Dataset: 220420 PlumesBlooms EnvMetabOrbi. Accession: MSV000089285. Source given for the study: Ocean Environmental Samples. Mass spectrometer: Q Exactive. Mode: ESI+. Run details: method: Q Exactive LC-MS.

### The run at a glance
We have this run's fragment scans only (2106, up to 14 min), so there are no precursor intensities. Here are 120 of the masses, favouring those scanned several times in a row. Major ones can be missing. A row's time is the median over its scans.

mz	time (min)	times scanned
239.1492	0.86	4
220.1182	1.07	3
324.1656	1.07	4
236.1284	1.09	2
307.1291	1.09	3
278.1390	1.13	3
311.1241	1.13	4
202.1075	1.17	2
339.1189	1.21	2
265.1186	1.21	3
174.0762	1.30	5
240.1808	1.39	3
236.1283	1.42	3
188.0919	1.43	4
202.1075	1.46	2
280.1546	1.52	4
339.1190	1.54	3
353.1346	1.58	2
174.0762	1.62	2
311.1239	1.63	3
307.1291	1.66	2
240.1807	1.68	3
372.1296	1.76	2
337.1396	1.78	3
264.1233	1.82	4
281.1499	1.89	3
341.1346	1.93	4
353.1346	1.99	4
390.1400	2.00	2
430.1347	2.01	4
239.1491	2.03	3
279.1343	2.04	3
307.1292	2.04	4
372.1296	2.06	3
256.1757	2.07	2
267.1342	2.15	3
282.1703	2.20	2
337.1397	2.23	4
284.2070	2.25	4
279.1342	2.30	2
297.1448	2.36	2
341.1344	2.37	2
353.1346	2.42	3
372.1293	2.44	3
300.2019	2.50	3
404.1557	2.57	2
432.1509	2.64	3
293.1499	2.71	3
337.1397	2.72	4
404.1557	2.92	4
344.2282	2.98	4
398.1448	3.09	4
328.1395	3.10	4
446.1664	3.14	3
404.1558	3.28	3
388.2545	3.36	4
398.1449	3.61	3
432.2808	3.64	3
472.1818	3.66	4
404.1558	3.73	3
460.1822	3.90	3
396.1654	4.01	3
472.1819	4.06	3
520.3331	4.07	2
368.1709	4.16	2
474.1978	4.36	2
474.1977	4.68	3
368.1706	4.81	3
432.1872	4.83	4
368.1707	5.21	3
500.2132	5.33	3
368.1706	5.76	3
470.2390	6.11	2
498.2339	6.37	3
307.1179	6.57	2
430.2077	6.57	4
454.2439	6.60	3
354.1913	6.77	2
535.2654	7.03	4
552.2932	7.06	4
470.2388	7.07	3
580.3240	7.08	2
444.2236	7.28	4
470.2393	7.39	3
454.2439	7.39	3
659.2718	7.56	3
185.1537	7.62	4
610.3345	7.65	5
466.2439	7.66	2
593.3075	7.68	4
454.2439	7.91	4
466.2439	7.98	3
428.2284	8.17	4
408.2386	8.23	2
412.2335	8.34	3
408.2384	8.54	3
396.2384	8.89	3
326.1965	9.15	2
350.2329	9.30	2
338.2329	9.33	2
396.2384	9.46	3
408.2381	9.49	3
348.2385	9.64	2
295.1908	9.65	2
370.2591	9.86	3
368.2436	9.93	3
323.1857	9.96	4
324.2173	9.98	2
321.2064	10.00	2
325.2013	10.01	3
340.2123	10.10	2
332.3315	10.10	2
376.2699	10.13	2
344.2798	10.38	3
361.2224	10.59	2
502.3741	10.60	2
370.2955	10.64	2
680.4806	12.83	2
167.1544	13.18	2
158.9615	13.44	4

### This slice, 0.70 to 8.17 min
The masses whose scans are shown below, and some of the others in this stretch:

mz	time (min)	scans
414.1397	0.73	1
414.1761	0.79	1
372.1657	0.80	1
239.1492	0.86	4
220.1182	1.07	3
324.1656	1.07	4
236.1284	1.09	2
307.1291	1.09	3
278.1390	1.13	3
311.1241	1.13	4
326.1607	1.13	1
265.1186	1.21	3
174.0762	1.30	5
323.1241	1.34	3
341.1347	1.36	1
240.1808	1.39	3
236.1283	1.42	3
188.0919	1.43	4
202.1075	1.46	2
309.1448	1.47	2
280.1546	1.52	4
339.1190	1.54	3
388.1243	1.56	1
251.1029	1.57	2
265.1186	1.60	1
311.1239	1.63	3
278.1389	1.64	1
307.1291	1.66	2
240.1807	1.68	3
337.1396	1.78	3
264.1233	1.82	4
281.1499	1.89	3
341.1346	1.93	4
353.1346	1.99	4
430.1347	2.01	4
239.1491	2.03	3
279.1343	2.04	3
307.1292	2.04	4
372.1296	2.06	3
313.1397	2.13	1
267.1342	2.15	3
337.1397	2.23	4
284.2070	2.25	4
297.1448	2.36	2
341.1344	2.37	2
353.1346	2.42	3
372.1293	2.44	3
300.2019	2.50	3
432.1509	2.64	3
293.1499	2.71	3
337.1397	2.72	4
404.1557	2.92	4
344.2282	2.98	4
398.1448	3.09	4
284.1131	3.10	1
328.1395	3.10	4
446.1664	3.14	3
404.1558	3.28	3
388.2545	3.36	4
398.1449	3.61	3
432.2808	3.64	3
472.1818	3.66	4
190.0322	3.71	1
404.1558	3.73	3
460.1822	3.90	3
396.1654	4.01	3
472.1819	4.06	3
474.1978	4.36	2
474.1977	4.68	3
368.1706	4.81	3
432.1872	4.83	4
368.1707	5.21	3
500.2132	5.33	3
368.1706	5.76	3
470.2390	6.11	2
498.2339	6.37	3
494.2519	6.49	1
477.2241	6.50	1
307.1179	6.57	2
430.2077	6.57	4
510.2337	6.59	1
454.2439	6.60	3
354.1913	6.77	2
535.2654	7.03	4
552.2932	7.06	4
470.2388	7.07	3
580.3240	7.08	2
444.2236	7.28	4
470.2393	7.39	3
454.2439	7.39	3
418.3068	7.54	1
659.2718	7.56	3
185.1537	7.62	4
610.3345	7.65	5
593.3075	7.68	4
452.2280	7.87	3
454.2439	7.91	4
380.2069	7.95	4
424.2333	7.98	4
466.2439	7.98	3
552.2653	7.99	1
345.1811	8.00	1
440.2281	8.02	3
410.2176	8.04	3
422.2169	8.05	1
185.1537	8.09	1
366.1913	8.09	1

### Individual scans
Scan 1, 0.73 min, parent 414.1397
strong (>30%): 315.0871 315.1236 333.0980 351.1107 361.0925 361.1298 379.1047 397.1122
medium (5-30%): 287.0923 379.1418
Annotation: C18H24NO10+; most likely C18H20O10 as [M+NH4]+. No structure assigned. Estimated probability 0.89.
Fragment ions:
397.1122 C18H21O10+ (NH3 lost)
361.0925 C18H17O8+ (2 H2O + NH3 lost)
333.0980 C17H17O7+
315.0871 C17H15O6+
287.0923 C16H15O5+

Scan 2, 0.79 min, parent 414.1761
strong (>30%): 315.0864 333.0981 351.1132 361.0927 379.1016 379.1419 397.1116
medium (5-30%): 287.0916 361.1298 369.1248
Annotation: C19H28NO9+; most likely C19H24O9 as [M+NH4]+. No structure assigned.

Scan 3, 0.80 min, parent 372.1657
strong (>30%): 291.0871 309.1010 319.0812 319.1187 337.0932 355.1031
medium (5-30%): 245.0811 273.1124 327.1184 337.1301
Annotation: C17H26NO8+; most likely C17H22O8 as [M+NH4]+. No structure assigned.

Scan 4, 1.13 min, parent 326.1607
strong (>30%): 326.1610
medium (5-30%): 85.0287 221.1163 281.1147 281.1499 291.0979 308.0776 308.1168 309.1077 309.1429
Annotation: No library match. Formula: undetermined. Low-mass fragments fit 85.0287 C4H5O2+.

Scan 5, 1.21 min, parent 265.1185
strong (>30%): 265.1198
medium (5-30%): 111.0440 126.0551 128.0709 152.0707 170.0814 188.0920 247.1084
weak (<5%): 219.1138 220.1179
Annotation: The ion is C13H17N2O4+. Possibly formed in the source. Estimated probability 0.99.
Fragment ions:
265.1198 C13H17N2O4+ precursor
247.1084 C13H15N2O3+ (H2O lost)
219.1138 C12H15N2O2+ (CH2O2 lost)
188.0920 C8H14NO4+ (C5H3N lost)
170.0814 C8H12NO3+ (C5H5NO lost)
152.0707 C8H10NO2+
128.0709 C6H10NO2+
126.0551 C6H8NO2+
111.0440 C6H7O2+

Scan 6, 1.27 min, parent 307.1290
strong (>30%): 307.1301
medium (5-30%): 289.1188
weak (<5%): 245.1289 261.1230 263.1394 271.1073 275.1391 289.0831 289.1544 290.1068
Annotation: The ion is C15H19N2O5+. Estimated probability 1.00.
Fragment ions:
307.1301 C15H19N2O5+ precursor
289.1188 C15H17N2O4+ (H2O lost)
271.1073 C15H15N2O3+ (2 H2O lost)
263.1394 C14H19N2O3+ (CO2 lost)
261.1230 C14H17N2O3+ (CH2O2 lost)
245.1289 C14H17N2O2+ (CH2O3 lost)

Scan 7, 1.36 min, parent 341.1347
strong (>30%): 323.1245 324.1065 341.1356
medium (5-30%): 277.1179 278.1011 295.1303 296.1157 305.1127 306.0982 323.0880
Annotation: The ion is C15H21N2O7+. This ion alone may not settle the call. Estimated probability 0.95.
Fragment ions:
341.1356 C15H21N2O7+ precursor
323.1245 C15H19N2O6+ (H2O lost)
306.0982 C15H16NO6+ (H2O + NH3 lost)
305.1127 C15H17N2O5+ (2 H2O lost)
277.1179 C14H17N2O4+ (CH2O2 + H2O lost)

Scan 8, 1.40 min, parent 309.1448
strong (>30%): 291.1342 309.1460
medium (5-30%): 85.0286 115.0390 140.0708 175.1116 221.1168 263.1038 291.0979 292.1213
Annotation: The ion is C15H21N2O5+. Estimated probability 0.99.
Fragment ions:
309.1460 C15H21N2O5+ precursor
291.1342 C15H19N2O4+ (H2O lost)
263.1038 C13H15N2O4+ (C2H6O lost)
221.1168 C13H17O3+ (C2H4N2O2 lost)
175.1116 C12H15O+
140.0708 C7H10NO2+
115.0390 C5H7O3+
85.0286 C4H5O2+

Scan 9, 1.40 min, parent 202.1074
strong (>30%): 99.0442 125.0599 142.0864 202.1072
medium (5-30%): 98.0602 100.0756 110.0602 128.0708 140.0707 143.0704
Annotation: The ion is C9H16NO4+. Estimated probability 1.00.
Fragment ions:
202.1072 C9H16NO4+ precursor
143.0704 C7H11O3+ (C2H5NO lost)
142.0864 C7H12NO2+ (C2H4O2 lost)
140.0707 C7H10NO2+ (C2H6O2 lost)
128.0708 C6H10NO2+ (C3H6O2 lost)
125.0599 C7H9O2+ (C2H7NO2 lost)
110.0602 C6H8NO+ (C3H8O3 lost)
100.0756 C5H10NO+
99.0442 C5H7O2+
98.0602 C5H8NO+

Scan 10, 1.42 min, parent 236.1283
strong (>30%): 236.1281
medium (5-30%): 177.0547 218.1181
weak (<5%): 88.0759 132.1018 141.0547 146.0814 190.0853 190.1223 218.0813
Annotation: The ion is C13H18NO3+. Estimated probability 0.99.
Fragment ions:
236.1281 C13H18NO3+ precursor
218.1181 C13H16NO2+ (H2O lost)
190.1223 C12H16NO+ (CH2O2 lost)
177.0547 C10H9O3+ (C3H9N lost)
146.0814 C6H12NO3+ (C7H6 lost)
141.0547 C7H9O3+ (C6H9N lost)
132.1018 C6H14NO2+
88.0759 C4H10NO+

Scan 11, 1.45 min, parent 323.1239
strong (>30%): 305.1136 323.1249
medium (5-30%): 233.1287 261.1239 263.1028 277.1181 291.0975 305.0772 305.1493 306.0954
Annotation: The ion is C15H19N2O6+. Estimated probability 0.99.
Fragment ions:
323.1249 C15H19N2O6+ precursor
305.1136 C15H17N2O5+ (H2O lost)
291.0975 C14H15N2O5+ (CH4O lost)
277.1181 C14H17N2O4+ (CH2O2 lost)
263.1028 C13H15N2O4+ (C2H4O2 lost)
261.1239 C14H17N2O3+ (CH2O3 lost)
233.1287 C13H17N2O2+ (C2H2O4 lost)

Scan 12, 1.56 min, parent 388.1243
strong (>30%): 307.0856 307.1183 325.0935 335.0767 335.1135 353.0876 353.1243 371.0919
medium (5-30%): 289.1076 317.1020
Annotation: C16H22NO10+; most likely C16H18O10 as [M+NH4]+. No structure assigned. Estimated probability 0.93.
Fragment ions:
353.0876 C16H17O9+ (H2O + NH3 lost)
335.0767 C16H15O8+ (2 H2O + NH3 lost)

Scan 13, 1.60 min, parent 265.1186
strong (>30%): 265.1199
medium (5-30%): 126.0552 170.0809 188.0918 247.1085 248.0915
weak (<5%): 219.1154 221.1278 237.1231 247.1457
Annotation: The ion is C13H17N2O4+. Estimated probability 1.00.
Fragment ions:
265.1199 C13H17N2O4+ precursor
248.0915 C13H14NO4+ (NH3 lost)
247.1085 C13H15N2O3+ (H2O lost)
237.1231 C12H17N2O3+ (CO lost)
221.1278 C12H17N2O2+ (CO2 lost)
188.0918 C8H14NO4+ (C5H3N lost)
170.0809 C8H12NO3+ (C5H5NO lost)
126.0552 C6H8NO2+

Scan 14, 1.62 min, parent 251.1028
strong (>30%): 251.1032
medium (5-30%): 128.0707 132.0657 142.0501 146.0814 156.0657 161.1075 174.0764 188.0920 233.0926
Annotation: The ion is C12H15N2O4+. Estimated probability 0.99.
Fragment ions:
251.1032 C12H15N2O4+ precursor
233.0926 C12H13N2O3+ (H2O lost)
174.0764 C7H12NO4+ (C5H3N lost)
161.1075 C10H13N2+ (C2H2O4 lost)
156.0657 C7H10NO3+ (C5H5NO lost)
146.0814 C6H12NO3+
142.0501 C6H8NO3+
132.0657 C5H10NO3+
128.0707 C6H10NO2+

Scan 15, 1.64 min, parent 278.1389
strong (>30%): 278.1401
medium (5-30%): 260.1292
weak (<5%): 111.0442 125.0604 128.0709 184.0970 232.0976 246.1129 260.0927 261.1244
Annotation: The ion is C15H20NO4+. Estimated probability 0.98.
Fragment ions:
278.1401 C15H20NO4+ precursor
260.1292 C15H18NO3+ (H2O lost)
246.1129 C14H16NO3+ (CH4O lost)
232.0976 C13H14NO3+ (C2H6O lost)
184.0970 C9H14NO3+ (C6H6O lost)
128.0709 C6H10NO2+
125.0604 C7H9O2+
111.0442 C6H7O2+

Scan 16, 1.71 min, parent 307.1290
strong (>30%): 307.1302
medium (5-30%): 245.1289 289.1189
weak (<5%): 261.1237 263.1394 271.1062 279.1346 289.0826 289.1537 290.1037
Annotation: The ion is C15H19N2O5+. Estimated probability 1.00.
Fragment ions:
307.1302 C15H19N2O5+ precursor
289.1189 C15H17N2O4+ (H2O lost)
279.1346 C14H19N2O4+ (CO lost)
263.1394 C14H19N2O3+ (CO2 lost)
261.1237 C14H17N2O3+ (CH2O2 lost)
245.1289 C14H17N2O2+ (CH2O3 lost)

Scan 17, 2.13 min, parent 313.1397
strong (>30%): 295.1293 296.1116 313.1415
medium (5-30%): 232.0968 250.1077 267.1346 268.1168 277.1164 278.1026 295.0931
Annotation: The ion is C14H21N2O6+. Estimated probability 0.99.
Fragment ions:
313.1415 C14H21N2O6+ precursor
295.1293 C14H19N2O5+ (H2O lost)
278.1026 C14H16NO5+ (H2O + NH3 lost)
267.1346 C13H19N2O4+ (CH2O2 lost)
250.1077 C13H16NO4+ (CH5NO2 lost)
232.0968 C13H14NO3+

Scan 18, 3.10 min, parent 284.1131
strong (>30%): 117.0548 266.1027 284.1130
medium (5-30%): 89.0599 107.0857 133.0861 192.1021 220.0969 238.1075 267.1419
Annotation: C13H18NO6+; most likely C13H17NO6 as [M+H]+. No structure assigned. Estimated probability 0.95.
Fragment ions:
284.1130 C13H18NO6+ precursor
266.1027 C13H16NO5+ (H2O lost)
238.1075 C12H16NO4+ (CH2O2 lost)
220.0969 C12H14NO3+ (CH2O2 + H2O lost)
192.1021 C11H14NO2+ (C2H4O4 lost)
133.0861 C6H13O3+
117.0548 C5H9O3+
107.0857 C8H11+
89.0599 C4H9O2+

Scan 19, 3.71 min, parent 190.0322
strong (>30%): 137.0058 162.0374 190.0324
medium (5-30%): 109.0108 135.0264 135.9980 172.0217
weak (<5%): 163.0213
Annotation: The ion is C10H8NOS+. Estimated probability 0.99.
Fragment ions:
190.0324 C10H8NOS+ precursor
172.0217 C10H6NS+ (H2O lost)
163.0213 C9H7OS+ (HCN lost)
162.0374 C9H8NS+ (CO lost)
137.0058 C7H5OS+ (C3H3N lost)
135.0264 C8H7S+ (C2HNO lost)
109.0108 C6H5S+ (C4H3NO lost)

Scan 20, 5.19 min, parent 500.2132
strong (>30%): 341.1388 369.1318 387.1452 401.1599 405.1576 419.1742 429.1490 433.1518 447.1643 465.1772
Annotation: C23H34NO11+; most likely C23H30O11 as [M+NH4]+. No structure assigned. Estimated probability 0.95.
Fragment ions:
465.1772 C23H29O10+ (H2O + NH3 lost)
447.1643 C23H27O9+ (2 H2O + NH3 lost)
401.1599 C22H25O7+
387.1452 C21H23O7+
341.1388 C20H21O5+

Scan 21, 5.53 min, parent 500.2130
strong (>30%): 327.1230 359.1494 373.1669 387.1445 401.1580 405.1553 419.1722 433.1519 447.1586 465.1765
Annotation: The ion is C23H34NO11+. Estimated probability 1.00.
Fragment ions:
465.1765 C23H29O10+ (H2O + NH3 lost)
405.1553 C21H25O8+
387.1445 C21H23O7+
359.1494 C20H23O6+

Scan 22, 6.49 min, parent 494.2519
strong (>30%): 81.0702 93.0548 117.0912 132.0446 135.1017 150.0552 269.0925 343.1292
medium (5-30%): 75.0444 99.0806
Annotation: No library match. Formula: undetermined. Low-mass fragments fit 135.1017 C6H15O3+, 117.0912 C6H13O2+, 99.0806 C6H11O+, 93.0548 C3H9O3+, 81.0702 C6H9+, 75.0444 C3H7O2+.

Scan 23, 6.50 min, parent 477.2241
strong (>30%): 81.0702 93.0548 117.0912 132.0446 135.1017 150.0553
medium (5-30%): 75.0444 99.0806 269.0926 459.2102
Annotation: C24H33N2O8+; most likely C24H32N2O8 as [M+H]+. No structure assigned. Estimated probability 0.73.
Fragment ions:
269.0926 C15H13N2O3+
150.0553 C8H8NO2+
135.1017 C6H15O3+
132.0446 C8H6NO+
117.0912 C6H13O2+
99.0806 C6H11O+
93.0548 C3H9O3+
81.0702 C6H9+
75.0444 C3H7O2+

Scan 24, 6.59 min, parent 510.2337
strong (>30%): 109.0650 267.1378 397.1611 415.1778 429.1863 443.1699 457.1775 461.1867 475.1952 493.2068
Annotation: Best ion formula, uncertain: C25H36NO10+. Estimated probability 0.85.
Fragment ions:
493.2068 C25H33O10+ (NH3 lost)
443.1699 C24H27O8+
267.1378 C18H19O2+
109.0650 C7H9O+

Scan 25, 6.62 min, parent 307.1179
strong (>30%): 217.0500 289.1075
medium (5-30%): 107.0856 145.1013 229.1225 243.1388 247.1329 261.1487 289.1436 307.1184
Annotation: The ion is C16H19O6+. This scan alone may not settle the call. Estimated probability 0.97.
Fragment ions:
307.1184 C16H19O6+ precursor
289.1075 C16H17O5+ (H2O lost)
229.1225 C15H17O2+ (CH2O4 lost)
217.0500 C12H9O4+ (C4H10O2 lost)
145.1013 C11H13+
107.0856 C8H11+

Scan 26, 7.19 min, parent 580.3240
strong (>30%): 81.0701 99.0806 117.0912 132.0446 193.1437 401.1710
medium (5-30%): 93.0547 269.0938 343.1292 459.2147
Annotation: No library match. Formula: undetermined. Low-mass fragments fit 117.0912 C6H13O2+, 99.0806 C6H11O+, 93.0547 C3H9O3+, 81.0701 C6H9+.

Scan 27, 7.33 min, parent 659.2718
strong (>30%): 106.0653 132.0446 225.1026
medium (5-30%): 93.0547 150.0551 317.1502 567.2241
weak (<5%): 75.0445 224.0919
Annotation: C35H39N4O9+; most likely C35H38N4O9 as [M+H]+. No structure assigned. Estimated probability 0.92. Likely class: Benzene and substituted derivatives.
Fragment ions:
567.2241 C32H31N4O6+ (C3H8O3 lost)
317.1502 C17H21N2O4+
225.1026 C14H13N2O+
224.0919 C11H14NO4+
150.0551 C8H8NO2+
132.0446 C8H6NO+
106.0653 C7H8N+
93.0547 C3H9O3+
75.0445 C3H7O2+
Possible structures for C35H38N4O9 [M+H]+ (probability):
O=C(Nc1ccc(Cc2ccc(NC(=O)OCC(O)CO)cc2)cc1)Nc1ccc(Cc2ccc(NC(=O)OCC(O)CO)cc2)cc1 (in silico), p=20%
not listed, p=80%

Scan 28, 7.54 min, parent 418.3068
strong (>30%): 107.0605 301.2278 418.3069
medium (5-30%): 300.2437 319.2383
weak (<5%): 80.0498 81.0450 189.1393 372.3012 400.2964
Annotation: The ion is C24H40N3O3+. Estimated probability 0.98.
Fragment ions:
418.3069 C24H40N3O3+ precursor
400.2964 C24H38N3O2+ (H2O lost)
372.3012 C23H38N3O+ (CH2O2 lost)
319.2383 C19H31N2O2+ (C5H9NO lost)
301.2278 C19H29N2O+
300.2437 C19H30N3+
189.1393 C12H17N2+
107.0605 C6H7N2+
81.0450 C4H5N2+
80.0498 C5H6N+

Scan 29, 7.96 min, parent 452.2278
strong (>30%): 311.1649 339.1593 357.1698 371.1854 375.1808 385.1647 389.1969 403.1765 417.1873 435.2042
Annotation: The ion is C23H34NO8+. Estimated probability 0.99.
Fragment ions:
403.1765 C22H27O7+
389.1969 C22H29O6+ (CH5NO2 lost)
385.1647 C22H25O6+
375.1808 C21H27O6+ (C2H7NO2 lost)
371.1854 C22H27O5+
357.1698 C21H25O5+
339.1593 C21H23O4+
311.1649 C20H23O3+

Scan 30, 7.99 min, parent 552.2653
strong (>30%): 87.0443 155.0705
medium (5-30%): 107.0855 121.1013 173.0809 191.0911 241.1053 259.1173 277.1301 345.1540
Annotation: Likely CC(O)CC(=O)OC(C)CC(=O)OC(C)CC(=O)OC(C)CC(=O)OC(C)CC(=O)OC(C)CC(=O)O (C24H38O13, [M+NH4]+). Estimated probability 0.72. Likely class: Carboxylic acids and derivatives.
Fragment ions:
345.1540 C16H25O8+
259.1173 C12H19O6+
191.0911 C8H15O5+
173.0809 C8H13O4+
155.0705 C8H11O3+
121.1013 C9H13+
107.0855 C8H11+
87.0443 C4H7O2+
Possible structures for C24H38O13 [M+NH4]+ (probability):
CC(O)CC(=O)OC(C)CC(=O)OC(C)CC(=O)OC(C)CC(=O)OC(C)CC(=O)OC(C)CC(=O)O, p=72%
not listed, p=28%

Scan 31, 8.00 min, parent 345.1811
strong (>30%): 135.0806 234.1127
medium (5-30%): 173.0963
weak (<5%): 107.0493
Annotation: The ion is C19H25N2O4+. Estimated probability 0.97.
Fragment ions:
234.1127 C13H16NO3+
173.0963 C12H13O+
135.0806 C9H11O+
107.0493 C7H7O+

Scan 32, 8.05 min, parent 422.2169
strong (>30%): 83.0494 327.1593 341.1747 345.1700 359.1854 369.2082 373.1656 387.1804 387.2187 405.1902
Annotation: C22H32NO7+; most likely C22H28O7 as [M+NH4]+. No structure assigned. Estimated probability 0.88.
Fragment ions:
405.1902 C22H29O7+ (NH3 lost)
387.1804 C22H27O6+ (H2O + NH3 lost)
373.1656 C21H25O6+
359.1854 C21H27O5+ (CH5NO2 lost)
345.1700 C20H25O5+ (C2H7NO2 lost)
341.1747 C21H25O4+
327.1593 C20H23O4+
83.0494 C5H7O+

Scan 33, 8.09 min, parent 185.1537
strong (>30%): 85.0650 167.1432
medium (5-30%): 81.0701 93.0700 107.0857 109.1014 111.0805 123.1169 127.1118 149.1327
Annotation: C11H21O2+; most likely C11H20O2 as [M+H]+. No structure assigned. Estimated probability 0.92.
Fragment ions:
167.1432 C11H19O+ (H2O lost)
149.1327 C11H17+ (2 H2O lost)
127.1118 C8H15O+ (C3H6O lost)
123.1169 C9H15+ (C2H6O2 lost)
111.0805 C7H11O+ (C4H10O lost)
109.1014 C8H13+ (C3H8O2 lost)
107.0857 C8H11+
93.0700 C7H9+
85.0650 C5H9O+
81.0701 C6H9+

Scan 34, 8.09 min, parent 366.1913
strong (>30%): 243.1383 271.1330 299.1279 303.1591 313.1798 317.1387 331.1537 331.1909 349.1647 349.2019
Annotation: C19H28NO6+; most likely C19H24O6 as [M+NH4]+. No structure assigned. Estimated probability 0.94.
Fragment ions:
349.1647 C19H25O6+ (NH3 lost)
331.1537 C19H23O5+ (H2O + NH3 lost)
317.1387 C18H21O5+
303.1591 C18H23O4+ (CH5NO2 lost)
299.1279 C18H19O4+
271.1330 C17H19O3+
243.1383 C16H19O2+

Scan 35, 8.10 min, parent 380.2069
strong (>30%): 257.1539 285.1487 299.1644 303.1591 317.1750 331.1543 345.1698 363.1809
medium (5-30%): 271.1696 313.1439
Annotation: C20H30NO6+; most likely C20H26O6 as [M+NH4]+. No structure assigned. Estimated probability 0.99.
Fragment ions:
363.1809 C20H27O6+ (NH3 lost)
345.1698 C20H25O5+ (H2O + NH3 lost)
331.1543 C19H23O5+
317.1750 C19H25O4+ (CH5NO2 lost)
313.1439 C19H21O4+
303.1591 C18H23O4+ (C2H7NO2 lost)
299.1644 C19H23O3+
285.1487 C18H21O3+
271.1696 C18H23O2+
257.1539 C17H21O2+

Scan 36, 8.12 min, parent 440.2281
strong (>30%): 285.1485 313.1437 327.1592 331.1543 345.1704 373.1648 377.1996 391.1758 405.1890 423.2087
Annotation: C22H34NO8+; most likely C22H30O8 as [M+NH4]+. No structure assigned. Estimated probability 0.97.
Fragment ions:
391.1758 C21H27O7+
373.1648 C21H25O6+
345.1704 C20H25O5+
331.1543 C19H23O5+
327.1592 C20H23O4+
313.1437 C19H21O4+

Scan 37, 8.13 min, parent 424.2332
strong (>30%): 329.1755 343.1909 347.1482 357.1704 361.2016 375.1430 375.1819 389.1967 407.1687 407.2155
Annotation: C22H34NO7+; most likely C22H30O7 as [M+NH4]+. No structure assigned. Estimated probability 0.94.
Fragment ions:
389.1967 C22H29O6+ (H2O + NH3 lost)
375.1819 C21H27O6+
361.2016 C21H29O5+ (CH5NO2 lost)
357.1704 C21H25O5+
343.1909 C21H27O4+
329.1755 C20H25O4+

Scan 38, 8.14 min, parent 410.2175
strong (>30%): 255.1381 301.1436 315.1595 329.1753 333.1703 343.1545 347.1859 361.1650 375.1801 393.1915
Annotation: C21H32NO7+; most likely C21H28O7 as [M+NH4]+. No structure assigned. Estimated probability 0.97.
Fragment ions:
393.1915 C21H29O7+ (NH3 lost)
375.1801 C21H27O6+ (H2O + NH3 lost)
361.1650 C20H25O6+
347.1859 C20H27O5+ (CH5NO2 lost)
343.1545 C20H23O5+
333.1703 C19H25O5+ (C2H7NO2 lost)
329.1753 C20H25O4+
315.1595 C19H23O4+
301.1436 C18H21O4+

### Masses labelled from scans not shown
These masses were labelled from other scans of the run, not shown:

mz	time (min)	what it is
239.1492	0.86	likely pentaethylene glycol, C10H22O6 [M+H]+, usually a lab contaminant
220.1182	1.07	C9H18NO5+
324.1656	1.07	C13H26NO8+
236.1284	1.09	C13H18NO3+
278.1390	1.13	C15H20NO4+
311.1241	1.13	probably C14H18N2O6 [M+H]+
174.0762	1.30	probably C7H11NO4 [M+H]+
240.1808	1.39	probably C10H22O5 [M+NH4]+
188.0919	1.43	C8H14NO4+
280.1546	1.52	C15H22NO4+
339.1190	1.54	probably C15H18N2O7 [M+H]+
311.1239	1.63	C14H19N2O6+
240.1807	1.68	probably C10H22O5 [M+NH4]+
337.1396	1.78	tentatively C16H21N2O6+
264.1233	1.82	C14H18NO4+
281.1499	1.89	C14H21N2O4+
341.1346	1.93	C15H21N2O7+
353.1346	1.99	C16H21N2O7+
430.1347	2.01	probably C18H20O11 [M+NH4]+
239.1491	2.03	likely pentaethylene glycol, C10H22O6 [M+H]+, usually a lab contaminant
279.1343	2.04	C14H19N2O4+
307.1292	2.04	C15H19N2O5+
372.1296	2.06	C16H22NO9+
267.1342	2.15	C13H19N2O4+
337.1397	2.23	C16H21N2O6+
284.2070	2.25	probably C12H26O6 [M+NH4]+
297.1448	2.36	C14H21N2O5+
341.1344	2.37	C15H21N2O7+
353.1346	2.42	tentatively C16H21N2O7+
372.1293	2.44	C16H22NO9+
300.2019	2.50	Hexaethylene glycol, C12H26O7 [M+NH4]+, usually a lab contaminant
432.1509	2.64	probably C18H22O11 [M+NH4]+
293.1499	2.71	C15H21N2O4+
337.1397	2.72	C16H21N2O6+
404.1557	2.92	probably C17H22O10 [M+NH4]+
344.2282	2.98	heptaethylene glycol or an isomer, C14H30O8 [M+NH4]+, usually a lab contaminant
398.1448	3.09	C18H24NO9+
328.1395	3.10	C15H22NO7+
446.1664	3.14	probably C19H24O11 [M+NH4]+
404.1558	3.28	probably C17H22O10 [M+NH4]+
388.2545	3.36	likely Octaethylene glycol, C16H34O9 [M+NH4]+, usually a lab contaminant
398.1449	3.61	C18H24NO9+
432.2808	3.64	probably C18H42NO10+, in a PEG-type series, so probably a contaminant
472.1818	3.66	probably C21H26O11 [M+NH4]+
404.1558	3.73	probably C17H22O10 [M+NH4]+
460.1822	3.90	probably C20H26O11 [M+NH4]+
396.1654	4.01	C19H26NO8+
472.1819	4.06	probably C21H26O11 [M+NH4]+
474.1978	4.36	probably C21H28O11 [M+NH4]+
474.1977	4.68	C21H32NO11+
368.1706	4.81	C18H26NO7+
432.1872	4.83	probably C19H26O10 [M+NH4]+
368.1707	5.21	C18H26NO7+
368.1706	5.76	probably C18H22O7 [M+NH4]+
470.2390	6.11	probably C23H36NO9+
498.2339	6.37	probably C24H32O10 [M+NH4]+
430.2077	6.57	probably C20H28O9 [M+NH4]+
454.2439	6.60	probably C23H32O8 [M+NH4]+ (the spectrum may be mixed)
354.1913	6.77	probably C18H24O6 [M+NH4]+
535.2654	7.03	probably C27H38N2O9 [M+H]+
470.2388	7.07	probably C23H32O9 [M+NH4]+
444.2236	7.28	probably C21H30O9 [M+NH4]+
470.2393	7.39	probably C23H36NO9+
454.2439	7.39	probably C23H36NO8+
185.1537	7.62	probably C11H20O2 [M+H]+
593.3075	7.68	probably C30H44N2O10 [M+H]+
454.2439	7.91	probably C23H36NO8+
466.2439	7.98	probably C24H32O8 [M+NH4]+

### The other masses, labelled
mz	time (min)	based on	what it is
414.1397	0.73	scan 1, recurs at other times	probably C18H20O10 [M+NH4]+ (perhaps background, or a peak's tail)
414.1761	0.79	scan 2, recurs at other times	probably C19H24O9 [M+NH4]+ (perhaps background, or a peak's tail)
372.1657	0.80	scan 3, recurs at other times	probably C17H22O8 [M+NH4]+ (perhaps background, or a peak's tail)
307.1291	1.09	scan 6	C15H19N2O5+
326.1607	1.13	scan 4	no label
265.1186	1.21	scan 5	C13H17N2O4+
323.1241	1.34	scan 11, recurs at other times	C15H19N2O6+ (perhaps background, or a peak's tail)
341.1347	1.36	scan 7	probably C15H21N2O7+
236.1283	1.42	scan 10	C13H18NO3+
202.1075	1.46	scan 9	C9H16NO4+
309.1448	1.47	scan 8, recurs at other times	C15H21N2O5+ (perhaps background, or a peak's tail)
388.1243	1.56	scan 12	probably C16H18O10 [M+NH4]+
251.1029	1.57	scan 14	C12H15N2O4+
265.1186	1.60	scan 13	C13H17N2O4+
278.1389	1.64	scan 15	C15H20NO4+
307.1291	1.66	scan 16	C15H19N2O5+
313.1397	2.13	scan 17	C14H21N2O6+
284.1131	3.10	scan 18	probably C13H17NO6 [M+H]+
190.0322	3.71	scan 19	C10H8NOS+
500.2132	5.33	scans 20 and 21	probably C23H30O11 [M+NH4]+
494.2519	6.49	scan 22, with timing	probably [M+NH4]+ of the molecule that gives 477.2241 (C24H32N2O8)
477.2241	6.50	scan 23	probably C24H32N2O8 [M+H]+
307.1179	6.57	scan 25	probably C16H19O6+
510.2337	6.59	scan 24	tentatively C25H36NO10+
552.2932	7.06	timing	probably [M+NH4]+ of the molecule that gives 535.2654 (C27H38N2O9)
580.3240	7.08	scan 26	no label
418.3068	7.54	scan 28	C24H40N3O3+
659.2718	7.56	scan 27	probably C35H38N4O9 [M+H]+
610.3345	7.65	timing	probably [M+NH4]+ of the molecule that gives 593.3075 (C30H44N2O10)
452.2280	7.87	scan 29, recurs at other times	C23H34NO8+ (perhaps background, or a peak's tail)
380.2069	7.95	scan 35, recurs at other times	probably C20H26O6 [M+NH4]+ (perhaps background, or a peak's tail)
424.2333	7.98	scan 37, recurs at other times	probably C22H30O7 [M+NH4]+ (perhaps background, or a peak's tail)
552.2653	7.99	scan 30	likely CC(O)CC(=O)OC(C)CC(=O)OC(C)CC(=O)OC(C)CC(=O)OC(C)CC(=O)OC(C)CC(=O)O, C24H38O13 [M+NH4]+, usually a lab contaminant
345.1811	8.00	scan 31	C19H25N2O4+
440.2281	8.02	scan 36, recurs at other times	probably C22H30O8 [M+NH4]+ (perhaps background, or a peak's tail)
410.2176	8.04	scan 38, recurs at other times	probably C21H28O7 [M+NH4]+ (perhaps background, or a peak's tail)
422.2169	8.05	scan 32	probably C22H28O7 [M+NH4]+
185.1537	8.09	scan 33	probably C11H20O2 [M+H]+
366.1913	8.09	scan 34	probably C19H24O6 [M+NH4]+

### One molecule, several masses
- At 6.50 min, 2 masses probably come from one molecule, C24H32N2O8: 477.2241 [M+H]+ and 494.2519 [M+NH4]+.
- At 7.03 min, 2 masses probably come from one molecule, C27H38N2O9: 535.2654 [M+H]+ and 552.2932 [M+NH4]+.
- At 7.68 min, 2 masses probably come from one molecule, C30H44N2O10: 593.3075 [M+H]+ and 610.3345 [M+NH4]+.